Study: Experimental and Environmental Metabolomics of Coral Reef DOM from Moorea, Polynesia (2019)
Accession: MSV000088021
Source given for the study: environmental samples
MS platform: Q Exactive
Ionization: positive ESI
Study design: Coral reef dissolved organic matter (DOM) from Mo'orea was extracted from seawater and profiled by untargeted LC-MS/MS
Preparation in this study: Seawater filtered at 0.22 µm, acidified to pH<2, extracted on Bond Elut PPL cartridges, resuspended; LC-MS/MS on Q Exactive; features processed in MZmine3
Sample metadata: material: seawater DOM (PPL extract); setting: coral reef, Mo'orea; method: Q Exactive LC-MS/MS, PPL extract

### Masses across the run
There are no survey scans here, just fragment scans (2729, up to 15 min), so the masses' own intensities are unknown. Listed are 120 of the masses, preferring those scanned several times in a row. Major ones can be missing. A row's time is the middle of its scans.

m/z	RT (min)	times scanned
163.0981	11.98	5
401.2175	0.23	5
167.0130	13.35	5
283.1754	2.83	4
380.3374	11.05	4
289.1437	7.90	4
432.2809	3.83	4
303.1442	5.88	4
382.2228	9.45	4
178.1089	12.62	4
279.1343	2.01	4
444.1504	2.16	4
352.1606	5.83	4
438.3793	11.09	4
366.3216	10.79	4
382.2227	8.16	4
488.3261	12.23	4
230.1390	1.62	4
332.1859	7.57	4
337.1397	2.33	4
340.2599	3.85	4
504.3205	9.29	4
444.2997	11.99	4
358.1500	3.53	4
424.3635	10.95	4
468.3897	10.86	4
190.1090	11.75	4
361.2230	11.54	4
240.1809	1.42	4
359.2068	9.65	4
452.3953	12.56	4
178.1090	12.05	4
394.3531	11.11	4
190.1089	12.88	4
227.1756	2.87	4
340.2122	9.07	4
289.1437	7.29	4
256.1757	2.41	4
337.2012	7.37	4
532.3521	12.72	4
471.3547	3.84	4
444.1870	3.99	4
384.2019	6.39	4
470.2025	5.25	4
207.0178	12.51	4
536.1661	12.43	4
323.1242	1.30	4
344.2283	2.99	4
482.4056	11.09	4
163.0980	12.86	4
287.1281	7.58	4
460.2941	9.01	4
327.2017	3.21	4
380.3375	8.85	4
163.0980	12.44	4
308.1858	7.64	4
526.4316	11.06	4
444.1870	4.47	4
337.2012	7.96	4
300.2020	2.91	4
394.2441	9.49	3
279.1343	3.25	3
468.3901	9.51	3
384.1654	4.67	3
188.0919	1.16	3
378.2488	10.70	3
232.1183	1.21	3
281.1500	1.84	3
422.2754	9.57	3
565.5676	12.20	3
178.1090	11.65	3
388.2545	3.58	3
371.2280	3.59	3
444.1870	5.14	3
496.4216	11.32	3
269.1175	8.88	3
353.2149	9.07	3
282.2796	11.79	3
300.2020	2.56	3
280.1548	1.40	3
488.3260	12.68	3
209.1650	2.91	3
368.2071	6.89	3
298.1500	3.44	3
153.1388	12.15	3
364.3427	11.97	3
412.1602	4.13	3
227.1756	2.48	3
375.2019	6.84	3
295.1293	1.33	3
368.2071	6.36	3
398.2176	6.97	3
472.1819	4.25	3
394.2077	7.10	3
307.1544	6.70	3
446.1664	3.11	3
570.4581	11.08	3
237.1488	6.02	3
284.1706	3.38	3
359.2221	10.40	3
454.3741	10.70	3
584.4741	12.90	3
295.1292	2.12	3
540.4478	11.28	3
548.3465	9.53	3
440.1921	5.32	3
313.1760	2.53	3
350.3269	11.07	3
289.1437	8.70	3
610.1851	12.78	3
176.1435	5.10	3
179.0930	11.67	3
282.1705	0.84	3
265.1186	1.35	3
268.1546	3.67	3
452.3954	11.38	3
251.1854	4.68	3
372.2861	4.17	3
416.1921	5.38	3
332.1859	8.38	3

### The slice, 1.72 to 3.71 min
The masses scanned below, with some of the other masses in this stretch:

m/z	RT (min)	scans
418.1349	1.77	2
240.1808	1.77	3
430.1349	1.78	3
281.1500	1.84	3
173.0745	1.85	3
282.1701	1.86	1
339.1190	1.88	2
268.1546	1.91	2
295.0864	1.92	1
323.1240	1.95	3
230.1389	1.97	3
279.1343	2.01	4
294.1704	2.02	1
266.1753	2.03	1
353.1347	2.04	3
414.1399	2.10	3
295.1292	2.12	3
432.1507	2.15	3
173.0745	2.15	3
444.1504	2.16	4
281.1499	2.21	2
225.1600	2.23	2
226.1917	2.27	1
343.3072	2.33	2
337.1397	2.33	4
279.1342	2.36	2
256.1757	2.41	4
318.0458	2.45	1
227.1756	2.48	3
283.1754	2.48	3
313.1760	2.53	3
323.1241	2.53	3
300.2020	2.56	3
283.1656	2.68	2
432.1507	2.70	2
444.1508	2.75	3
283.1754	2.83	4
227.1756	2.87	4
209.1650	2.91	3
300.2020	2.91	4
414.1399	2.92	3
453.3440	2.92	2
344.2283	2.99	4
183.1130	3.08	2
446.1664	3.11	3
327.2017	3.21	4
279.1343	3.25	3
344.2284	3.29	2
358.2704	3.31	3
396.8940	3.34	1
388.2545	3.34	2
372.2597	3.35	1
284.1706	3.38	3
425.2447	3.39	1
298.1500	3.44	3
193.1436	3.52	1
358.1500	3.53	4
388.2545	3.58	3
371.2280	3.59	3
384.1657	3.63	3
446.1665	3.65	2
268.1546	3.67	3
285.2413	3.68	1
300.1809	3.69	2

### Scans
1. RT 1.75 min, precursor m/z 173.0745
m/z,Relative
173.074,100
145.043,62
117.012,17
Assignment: Ion C7H13N2OS+, likely [M+H]+ of C7H12N2OS; structure open.
Fragment ions:
  173.074 = C7H13N2OS+ precursor
  145.043 = C5H9N2OS+
  117.012 = C3H5N2OS+

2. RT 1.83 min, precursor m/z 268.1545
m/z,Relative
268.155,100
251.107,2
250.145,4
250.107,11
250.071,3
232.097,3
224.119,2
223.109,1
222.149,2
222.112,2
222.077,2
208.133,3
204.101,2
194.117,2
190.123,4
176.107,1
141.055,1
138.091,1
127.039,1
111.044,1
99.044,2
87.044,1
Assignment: Ion C14H22NO4+, likely [M+H]+ of C14H21NO4; structure open.
Fragment ions:
  268.155 = C14H22NO4+ precursor
  250.145 = C14H20NO3+
  222.149 = C13H20NO2+
  222.112 = C12H16NO3+
  208.133 = C12H18NO2+
  204.101 = C12H14NO2+
  194.117 = C11H16NO2+
  190.123 = C12H16NO+
  176.107 = C11H14NO+
  141.055 = C7H9O3+
  138.091 = C8H12NO+
  127.039 = C6H7O3+
  111.044 = C6H7O2+
  99.044 = C5H7O2+
  87.044 = C4H7O2+

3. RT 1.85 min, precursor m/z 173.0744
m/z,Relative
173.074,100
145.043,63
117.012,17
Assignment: Ion C7H13N2OS+, likely [M+H]+ of C7H12N2OS; structure open.
Fragment ions:
  173.074 = C7H13N2OS+ precursor
  145.043 = C5H9N2OS+
  117.012 = C3H5N2OS+

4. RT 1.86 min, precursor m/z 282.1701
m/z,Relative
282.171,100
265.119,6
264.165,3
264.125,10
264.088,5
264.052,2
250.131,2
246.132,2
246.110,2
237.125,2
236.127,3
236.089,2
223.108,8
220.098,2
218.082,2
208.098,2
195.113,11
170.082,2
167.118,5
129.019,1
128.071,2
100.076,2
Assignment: Tentative composition C15H24NO4+. This scan alone may not settle the call.

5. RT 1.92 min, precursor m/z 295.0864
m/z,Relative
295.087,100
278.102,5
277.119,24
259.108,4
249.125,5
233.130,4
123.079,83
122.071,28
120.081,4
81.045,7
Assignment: Low-mass fragments fit 122.071 C6H8N3+, 81.045 C4H5N2+. Formula candidates: C12H15N4O3S+, score 0.48. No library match.

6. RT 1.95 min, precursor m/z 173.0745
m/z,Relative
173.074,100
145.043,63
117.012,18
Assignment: Ion C7H13N2OS+, likely [M+H]+ of C7H12N2OS; structure open.
Fragment ions:
  173.074 = C7H13N2OS+ precursor
  145.043 = C5H9N2OS+
  117.012 = C3H5N2OS+

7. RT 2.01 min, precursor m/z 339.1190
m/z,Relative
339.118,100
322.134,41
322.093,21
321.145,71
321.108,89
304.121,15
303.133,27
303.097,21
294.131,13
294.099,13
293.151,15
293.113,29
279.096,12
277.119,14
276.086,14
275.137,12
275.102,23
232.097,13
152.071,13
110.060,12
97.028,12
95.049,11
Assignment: Ion C15H19N2O7+, likely [M+H]+ of C15H18N2O7; structure open.
Fragment ions:
  339.118 = C15H19N2O7+ precursor
  322.093 = C15H16NO7+
  321.108 = C15H17N2O6+
  293.113 = C14H17N2O5+
  277.119 = C14H17N2O4+
  276.086 = C14H14NO5+
  232.097 = C13H14NO3+
  152.071 = C8H10NO2+
  110.060 = C6H8NO+
  97.028 = C5H5O2+
  95.049 = C6H7O+

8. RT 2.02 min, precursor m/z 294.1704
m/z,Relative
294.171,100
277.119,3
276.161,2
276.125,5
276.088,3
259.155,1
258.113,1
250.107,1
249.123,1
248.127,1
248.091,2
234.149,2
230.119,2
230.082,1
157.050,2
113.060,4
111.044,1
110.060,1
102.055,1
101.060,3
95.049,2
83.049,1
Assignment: Tentative composition C16H24NO4+.
Fragment ions:
  294.171 = C16H24NO4+ precursor
  250.107 = C13H16NO4+
  234.149 = C14H20NO2+
  157.050 = C7H9O4+
  113.060 = C6H9O2+
  111.044 = C6H7O2+
  110.060 = C6H8NO+
  102.055 = C4H8NO2+
  101.060 = C5H9O2+
  95.049 = C6H7O+
  83.049 = C5H7O+

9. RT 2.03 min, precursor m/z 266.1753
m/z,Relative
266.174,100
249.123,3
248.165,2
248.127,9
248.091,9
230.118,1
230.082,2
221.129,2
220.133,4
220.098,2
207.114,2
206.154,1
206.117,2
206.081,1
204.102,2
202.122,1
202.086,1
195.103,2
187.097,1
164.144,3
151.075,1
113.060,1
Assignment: Tentative composition C15H24NO3+.

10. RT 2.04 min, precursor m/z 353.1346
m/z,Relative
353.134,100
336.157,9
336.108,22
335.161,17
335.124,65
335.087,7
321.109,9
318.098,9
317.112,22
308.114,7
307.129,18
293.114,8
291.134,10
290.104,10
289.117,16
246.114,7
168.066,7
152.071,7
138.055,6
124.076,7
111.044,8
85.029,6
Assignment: Tentative composition C16H21N2O7+.
Fragment ions:
  353.134 = C16H21N2O7+ precursor
  336.108 = C16H18NO7+
  335.124 = C16H19N2O6+
  321.109 = C15H17N2O6+
  318.098 = C16H16NO6+
  307.129 = C15H19N2O5+
  293.114 = C14H17N2O5+
  291.134 = C15H19N2O4+
  289.117 = C12H19NO7+•
  168.066 = C8H10NO3+
  152.071 = C8H10NO2+
  138.055 = C7H8NO2+
  124.076 = C7H10NO+
  111.044 = C6H7O2+
  85.029 = C4H5O2+

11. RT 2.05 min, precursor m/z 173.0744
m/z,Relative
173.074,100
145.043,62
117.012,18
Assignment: Ion C7H13N2OS+, likely [M+H]+ of C7H12N2OS; structure open.
Fragment ions:
  173.074 = C7H13N2OS+ precursor
  145.043 = C5H9N2OS+
  117.012 = C3H5N2OS+

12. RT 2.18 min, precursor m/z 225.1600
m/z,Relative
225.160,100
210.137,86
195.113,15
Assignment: Tentative composition C12H21N2O2+.
Fragment ions:
  225.160 = C12H21N2O2+ precursor
  210.137 = C11H18N2O2+•
  195.113 = C10H15N2O2+

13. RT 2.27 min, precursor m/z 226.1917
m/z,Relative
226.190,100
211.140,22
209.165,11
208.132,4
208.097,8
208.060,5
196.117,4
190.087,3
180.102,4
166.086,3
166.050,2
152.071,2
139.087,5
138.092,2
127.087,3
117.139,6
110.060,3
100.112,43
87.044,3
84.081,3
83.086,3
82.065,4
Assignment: Mass differences fit NH3 to 209.165. Low-mass fragments fit 139.087 C7H11N2O+, 127.087 C6H11N2O+, 117.139 C6H17N2+, 110.060 C6H8NO+, 100.112 C6H14N+, 84.081 C5H10N+, 83.086 C6H11+, 82.065 C5H8N+. Formula: undetermined. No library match.

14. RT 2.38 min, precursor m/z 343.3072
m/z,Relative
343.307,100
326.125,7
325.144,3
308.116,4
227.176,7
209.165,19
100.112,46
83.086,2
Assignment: [M+H]+ of C18H38N4O2; a weak lead is N,N'-bis(6-aminohexyl)hexanediamide, NCCCCCCNC(=O)CCCCC(=O)NCCCCCCN or something close to it.
Fragment ions:
  343.307 = C18H39N4O2+ precursor
  227.176 = C12H23N2O2+
  100.112 = C6H14N+
  83.086 = C6H11+
Candidates for C18H38N4O2 [M+H]+, with the chance of each:
  N,N'-bis(6-aminohexyl)hexanediamide, NCCCCCCNC(=O)CCCCC(=O)NCCCCCCN 0.35
  not listed 0.65

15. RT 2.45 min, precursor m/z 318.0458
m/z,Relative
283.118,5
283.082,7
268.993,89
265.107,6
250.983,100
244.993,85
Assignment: Formula candidates: C11H12NO10+, score 0.76. Top candidate: [M+H]+ of C11H11NO10. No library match.

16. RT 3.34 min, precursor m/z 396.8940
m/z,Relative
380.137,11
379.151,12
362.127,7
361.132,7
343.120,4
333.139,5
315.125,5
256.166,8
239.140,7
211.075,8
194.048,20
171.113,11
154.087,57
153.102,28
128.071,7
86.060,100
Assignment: Low-mass fragments fit 171.113 C8H15N2O2+, 154.087 C8H12NO2+, 153.102 C8H13N2O+, 128.071 C6H10NO2+, 86.060 C4H8NO+. Formula: undetermined. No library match.

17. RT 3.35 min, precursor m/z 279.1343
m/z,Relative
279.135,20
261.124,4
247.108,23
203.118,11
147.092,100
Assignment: Tentatively alpha-ribazole, Cc1cc2ncn(C3OC(CO)C(O)C3O)c2cc1C (C14H18N2O4, [M+H]+). Class: Nucleoside and nucleotide analogues.
Fragment ions:
  279.135 = C14H19N2O4+ precursor
  261.124 = C14H17N2O3+
  247.108 = C13H15N2O3+
  203.118 = C12H15N2O+
  147.092 = C9H11N2+
Candidates for C14H18N2O4 [M+H]+, with the chance of each:
  alpha-ribazole, Cc1cc2ncn(C3OC(CO)C(O)C3O)c2cc1C 0.70
  not listed 0.30

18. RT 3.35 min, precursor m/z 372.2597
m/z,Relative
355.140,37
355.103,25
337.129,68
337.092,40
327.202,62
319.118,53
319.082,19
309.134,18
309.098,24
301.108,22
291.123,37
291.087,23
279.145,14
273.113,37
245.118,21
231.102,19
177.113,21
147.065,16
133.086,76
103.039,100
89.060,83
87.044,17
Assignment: Ion C16H38NO8+, likely [M+NH4]+ of C16H34O8; structure open. Much of the strong signal is not assigned to this ion.

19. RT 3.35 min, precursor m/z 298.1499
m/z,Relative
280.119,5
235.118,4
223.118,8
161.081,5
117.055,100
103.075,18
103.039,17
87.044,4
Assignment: Tentatively COC(=O)COCCOCCOCCOCC(=O)O (C11H20O8, [M+NH4]+). Class: Carboxylic acids and derivatives.
Fragment ions:
  235.118 = C10H19O6+
  223.118 = C9H19O6+
  161.081 = C7H13O4+
  117.055 = C5H9O3+
  103.075 = C5H11O2+
  103.039 = C4H7O3+
  87.044 = C4H7O2+
Candidates for C11H20O8 [M+NH4]+, with the chance of each:
  COC(=O)COCCOCCOCCOCC(=O)O 0.57
  not listed 0.43

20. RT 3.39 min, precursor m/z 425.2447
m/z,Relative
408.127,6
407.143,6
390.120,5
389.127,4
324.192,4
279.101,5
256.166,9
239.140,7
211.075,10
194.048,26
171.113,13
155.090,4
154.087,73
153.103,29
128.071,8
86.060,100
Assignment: Low-mass fragments fit 171.113 C8H15N2O2+, 154.087 C8H12NO2+, 153.103 C8H13N2O+, 128.071 C6H10NO2+, 86.060 C4H8NO+. Formula: undetermined. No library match.

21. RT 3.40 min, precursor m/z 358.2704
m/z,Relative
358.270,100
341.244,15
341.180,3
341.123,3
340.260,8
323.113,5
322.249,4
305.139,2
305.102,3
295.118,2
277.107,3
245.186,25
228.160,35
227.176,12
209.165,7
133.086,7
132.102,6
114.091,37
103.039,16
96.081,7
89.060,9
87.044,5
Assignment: Tentatively 6-[6-(6-aminohexanoylamino)hexanoylamino]hexanoic acid, NCCCCCC(=O)NCCCCCC(=O)NCCCCCC(=O)O (C18H35N3O4, [M+H]+).
Fragment ions:
  358.270 = C18H36N3O4+ precursor
  341.244 = C18H33N2O4+
  340.260 = C18H34N3O3+
  322.249 = C18H32N3O2+
  245.186 = C12H25N2O3+
  228.160 = C12H22NO3+
  227.176 = C12H23N2O2+
  209.165 = C12H21N2O+
  132.102 = C6H14NO2+
  114.091 = C6H12NO+
  103.039 = C4H7O3+
  96.081 = C6H10N+
  87.044 = C4H7O2+
Candidates for C18H35N3O4 [M+H]+, with the chance of each:
  6-[6-(6-aminohexanoylamino)hexanoylamino]hexanoic acid, NCCCCCC(=O)NCCCCCC(=O)NCCCCCC(=O)O 0.68
  not listed 0.32

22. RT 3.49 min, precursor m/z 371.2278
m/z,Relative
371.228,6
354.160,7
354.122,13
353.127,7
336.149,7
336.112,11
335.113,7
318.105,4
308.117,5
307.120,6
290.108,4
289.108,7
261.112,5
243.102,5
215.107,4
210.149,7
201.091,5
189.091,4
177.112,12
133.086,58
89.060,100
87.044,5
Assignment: Tentatively Octaethylene glycol, OCCOCCOCCOCCOCCOCCOCCOCCO (C16H34O9, [M+H]+).
Fragment ions:
  371.228 = C16H35O9+ precursor
  201.091 = C13H13O2+
  189.091 = C12H13O2+
  177.112 = C8H17O4+
  133.086 = C6H13O3+
  89.060 = C4H9O2+
  87.044 = C4H7O2+
Candidates for C16H34O9 [M+H]+, with the chance of each:
  Octaethylene glycol, OCCOCCOCCOCCOCCOCCOCCOCCO 0.64
  not listed 0.36

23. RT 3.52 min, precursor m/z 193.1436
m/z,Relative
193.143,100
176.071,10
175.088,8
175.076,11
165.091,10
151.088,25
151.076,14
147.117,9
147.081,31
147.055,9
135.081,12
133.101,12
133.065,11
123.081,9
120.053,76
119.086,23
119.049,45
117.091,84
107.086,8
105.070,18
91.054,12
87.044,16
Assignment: Ion C9H21O4+, likely [M+H]+ of C9H20O4; structure open.

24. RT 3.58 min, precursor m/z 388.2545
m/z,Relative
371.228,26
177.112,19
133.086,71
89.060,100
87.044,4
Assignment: Comes out with scan 22, and together they fit one molecule, C16H34O9, as [M+H]+ there and [M+NH4]+ here. Octaethylene glycol, OCCOCCOCCOCCOCCOCCOCCOCCO; C16H34O9, [M+NH4]+. No standard was run. Class: Organooxygen compounds.
Fragment ions:
  371.228 = C16H35O9+
  177.112 = C8H17O4+ (piece *CCOCCOCCOCCO)
  133.086 = C6H13O3+ (piece *CCOCCOCCO)
  89.060 = C4H9O2+ (piece *CCOCCO)
  87.044 = C4H7O2+
Candidates for C16H34O9 [M+NH4]+, with the chance of each:
  Octaethylene glycol, OCCOCCOCCOCCOCCOCCOCCOCCO 0.91
  not listed 0.09

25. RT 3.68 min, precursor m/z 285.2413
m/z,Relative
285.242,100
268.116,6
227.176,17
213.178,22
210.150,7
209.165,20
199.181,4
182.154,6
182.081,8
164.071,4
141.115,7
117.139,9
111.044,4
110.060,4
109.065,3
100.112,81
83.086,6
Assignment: Low-mass fragments fit 83.086 C6H11+. Formula: undetermined. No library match.

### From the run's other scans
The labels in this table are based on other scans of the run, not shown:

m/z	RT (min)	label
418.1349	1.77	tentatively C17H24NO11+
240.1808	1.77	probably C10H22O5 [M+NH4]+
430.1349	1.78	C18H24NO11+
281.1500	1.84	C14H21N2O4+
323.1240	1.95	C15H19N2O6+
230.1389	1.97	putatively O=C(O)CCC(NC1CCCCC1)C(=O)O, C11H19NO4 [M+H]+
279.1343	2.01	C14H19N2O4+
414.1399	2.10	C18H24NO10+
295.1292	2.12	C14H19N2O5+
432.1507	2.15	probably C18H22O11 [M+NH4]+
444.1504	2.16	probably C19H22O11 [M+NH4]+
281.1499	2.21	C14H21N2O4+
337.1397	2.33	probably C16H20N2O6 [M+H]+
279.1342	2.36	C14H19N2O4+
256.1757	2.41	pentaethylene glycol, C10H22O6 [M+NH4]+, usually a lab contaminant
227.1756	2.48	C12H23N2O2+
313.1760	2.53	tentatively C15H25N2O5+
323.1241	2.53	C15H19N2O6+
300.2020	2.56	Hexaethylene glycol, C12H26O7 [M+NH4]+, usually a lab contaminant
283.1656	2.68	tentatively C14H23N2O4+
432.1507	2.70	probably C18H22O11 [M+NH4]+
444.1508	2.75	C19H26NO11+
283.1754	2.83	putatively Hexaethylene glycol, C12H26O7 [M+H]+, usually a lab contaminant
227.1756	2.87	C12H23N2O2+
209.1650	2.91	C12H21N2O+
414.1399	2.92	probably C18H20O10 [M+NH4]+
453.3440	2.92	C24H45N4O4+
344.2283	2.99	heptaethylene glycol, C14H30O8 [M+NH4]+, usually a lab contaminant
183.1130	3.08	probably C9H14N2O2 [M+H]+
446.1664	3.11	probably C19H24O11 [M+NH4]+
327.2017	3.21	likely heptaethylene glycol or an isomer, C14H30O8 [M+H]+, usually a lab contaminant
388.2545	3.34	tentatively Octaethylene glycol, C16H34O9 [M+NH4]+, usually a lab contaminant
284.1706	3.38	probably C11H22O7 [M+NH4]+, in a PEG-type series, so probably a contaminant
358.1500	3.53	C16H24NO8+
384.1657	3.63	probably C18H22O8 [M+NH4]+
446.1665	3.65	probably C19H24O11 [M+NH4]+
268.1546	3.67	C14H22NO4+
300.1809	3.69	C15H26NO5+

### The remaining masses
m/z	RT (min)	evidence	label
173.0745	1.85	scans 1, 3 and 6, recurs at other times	probably C7H12N2OS [M+H]+ (perhaps background, or a peak's tail)
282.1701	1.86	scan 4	tentatively C15H24NO4+
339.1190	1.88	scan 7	probably C15H18N2O7 [M+H]+
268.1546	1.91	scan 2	probably C14H21NO4 [M+H]+
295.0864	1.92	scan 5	unknown
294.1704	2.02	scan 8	tentatively C16H24NO4+
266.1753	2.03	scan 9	tentatively C15H24NO3+
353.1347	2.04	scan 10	tentatively C16H21N2O7+
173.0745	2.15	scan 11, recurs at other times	probably C7H12N2OS [M+H]+ (perhaps background, or a peak's tail)
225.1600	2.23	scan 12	tentatively C12H21N2O2+
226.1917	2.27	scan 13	unknown
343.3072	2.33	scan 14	tentatively N,N'-bis(6-aminohexyl)hexanediamide or an isomer, C18H38N4O2 [M+H]+, usually a lab contaminant
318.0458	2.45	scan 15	unknown
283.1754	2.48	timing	probably [M+H]+ of the molecule that gives 300.2020 (Hexaethylene glycol), usually a lab contaminant
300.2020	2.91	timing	probably [M+NH4]+ of the molecule that gives 283.1754 (putatively Hexaethylene glycol), usually a lab contaminant
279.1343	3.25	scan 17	tentatively alpha-ribazole, C14H18N2O4 [M+H]+
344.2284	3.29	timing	probably [M+NH4]+ of the molecule that gives 327.2017 (likely heptaethylene glycol or an isomer), usually a lab contaminant
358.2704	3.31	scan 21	tentatively 6-[6-(6-aminohexanoylamino)hexanoylamino]hexanoic acid, C18H35N3O4 [M+H]+, usually a lab contaminant
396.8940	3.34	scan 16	unknown
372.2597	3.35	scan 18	probably C16H34O8 [M+NH4]+ (the spectrum may be mixed)
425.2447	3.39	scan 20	unknown
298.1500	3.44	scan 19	tentatively COC(=O)COCCOCCOCCOCC(=O)O, C11H20O8 [M+NH4]+, usually a lab contaminant
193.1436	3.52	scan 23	probably C9H20O4 [M+H]+
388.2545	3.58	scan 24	Octaethylene glycol, C16H34O9 [M+NH4]+, usually a lab contaminant
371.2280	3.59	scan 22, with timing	probably [M+H]+ of the molecule that gives 388.2545 (Octaethylene glycol), usually a lab contaminant
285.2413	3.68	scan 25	unknown

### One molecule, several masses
- At 2.56 min, 2 masses probably come from one molecule, Hexaethylene glycol (C12H26O7), usually a lab contaminant: 300.2020 [M+NH4]+ and 283.1754 [M+H]+.
- At 2.83 min, 2 masses probably come from one molecule, putatively Hexaethylene glycol (C12H26O7), usually a lab contaminant: 283.1754 [M+H]+ and 300.2020 [M+NH4]+.
- At 3.21 min, 2 masses probably come from one molecule, likely heptaethylene glycol or an isomer (C14H30O8), usually a lab contaminant: 327.2017 [M+H]+ and 344.2284 [M+NH4]+.
- At 3.58 min, 2 masses probably come from one molecule, Octaethylene glycol (C16H34O9), usually a lab contaminant: 388.2545 [M+NH4]+ and 371.2280 [M+H]+.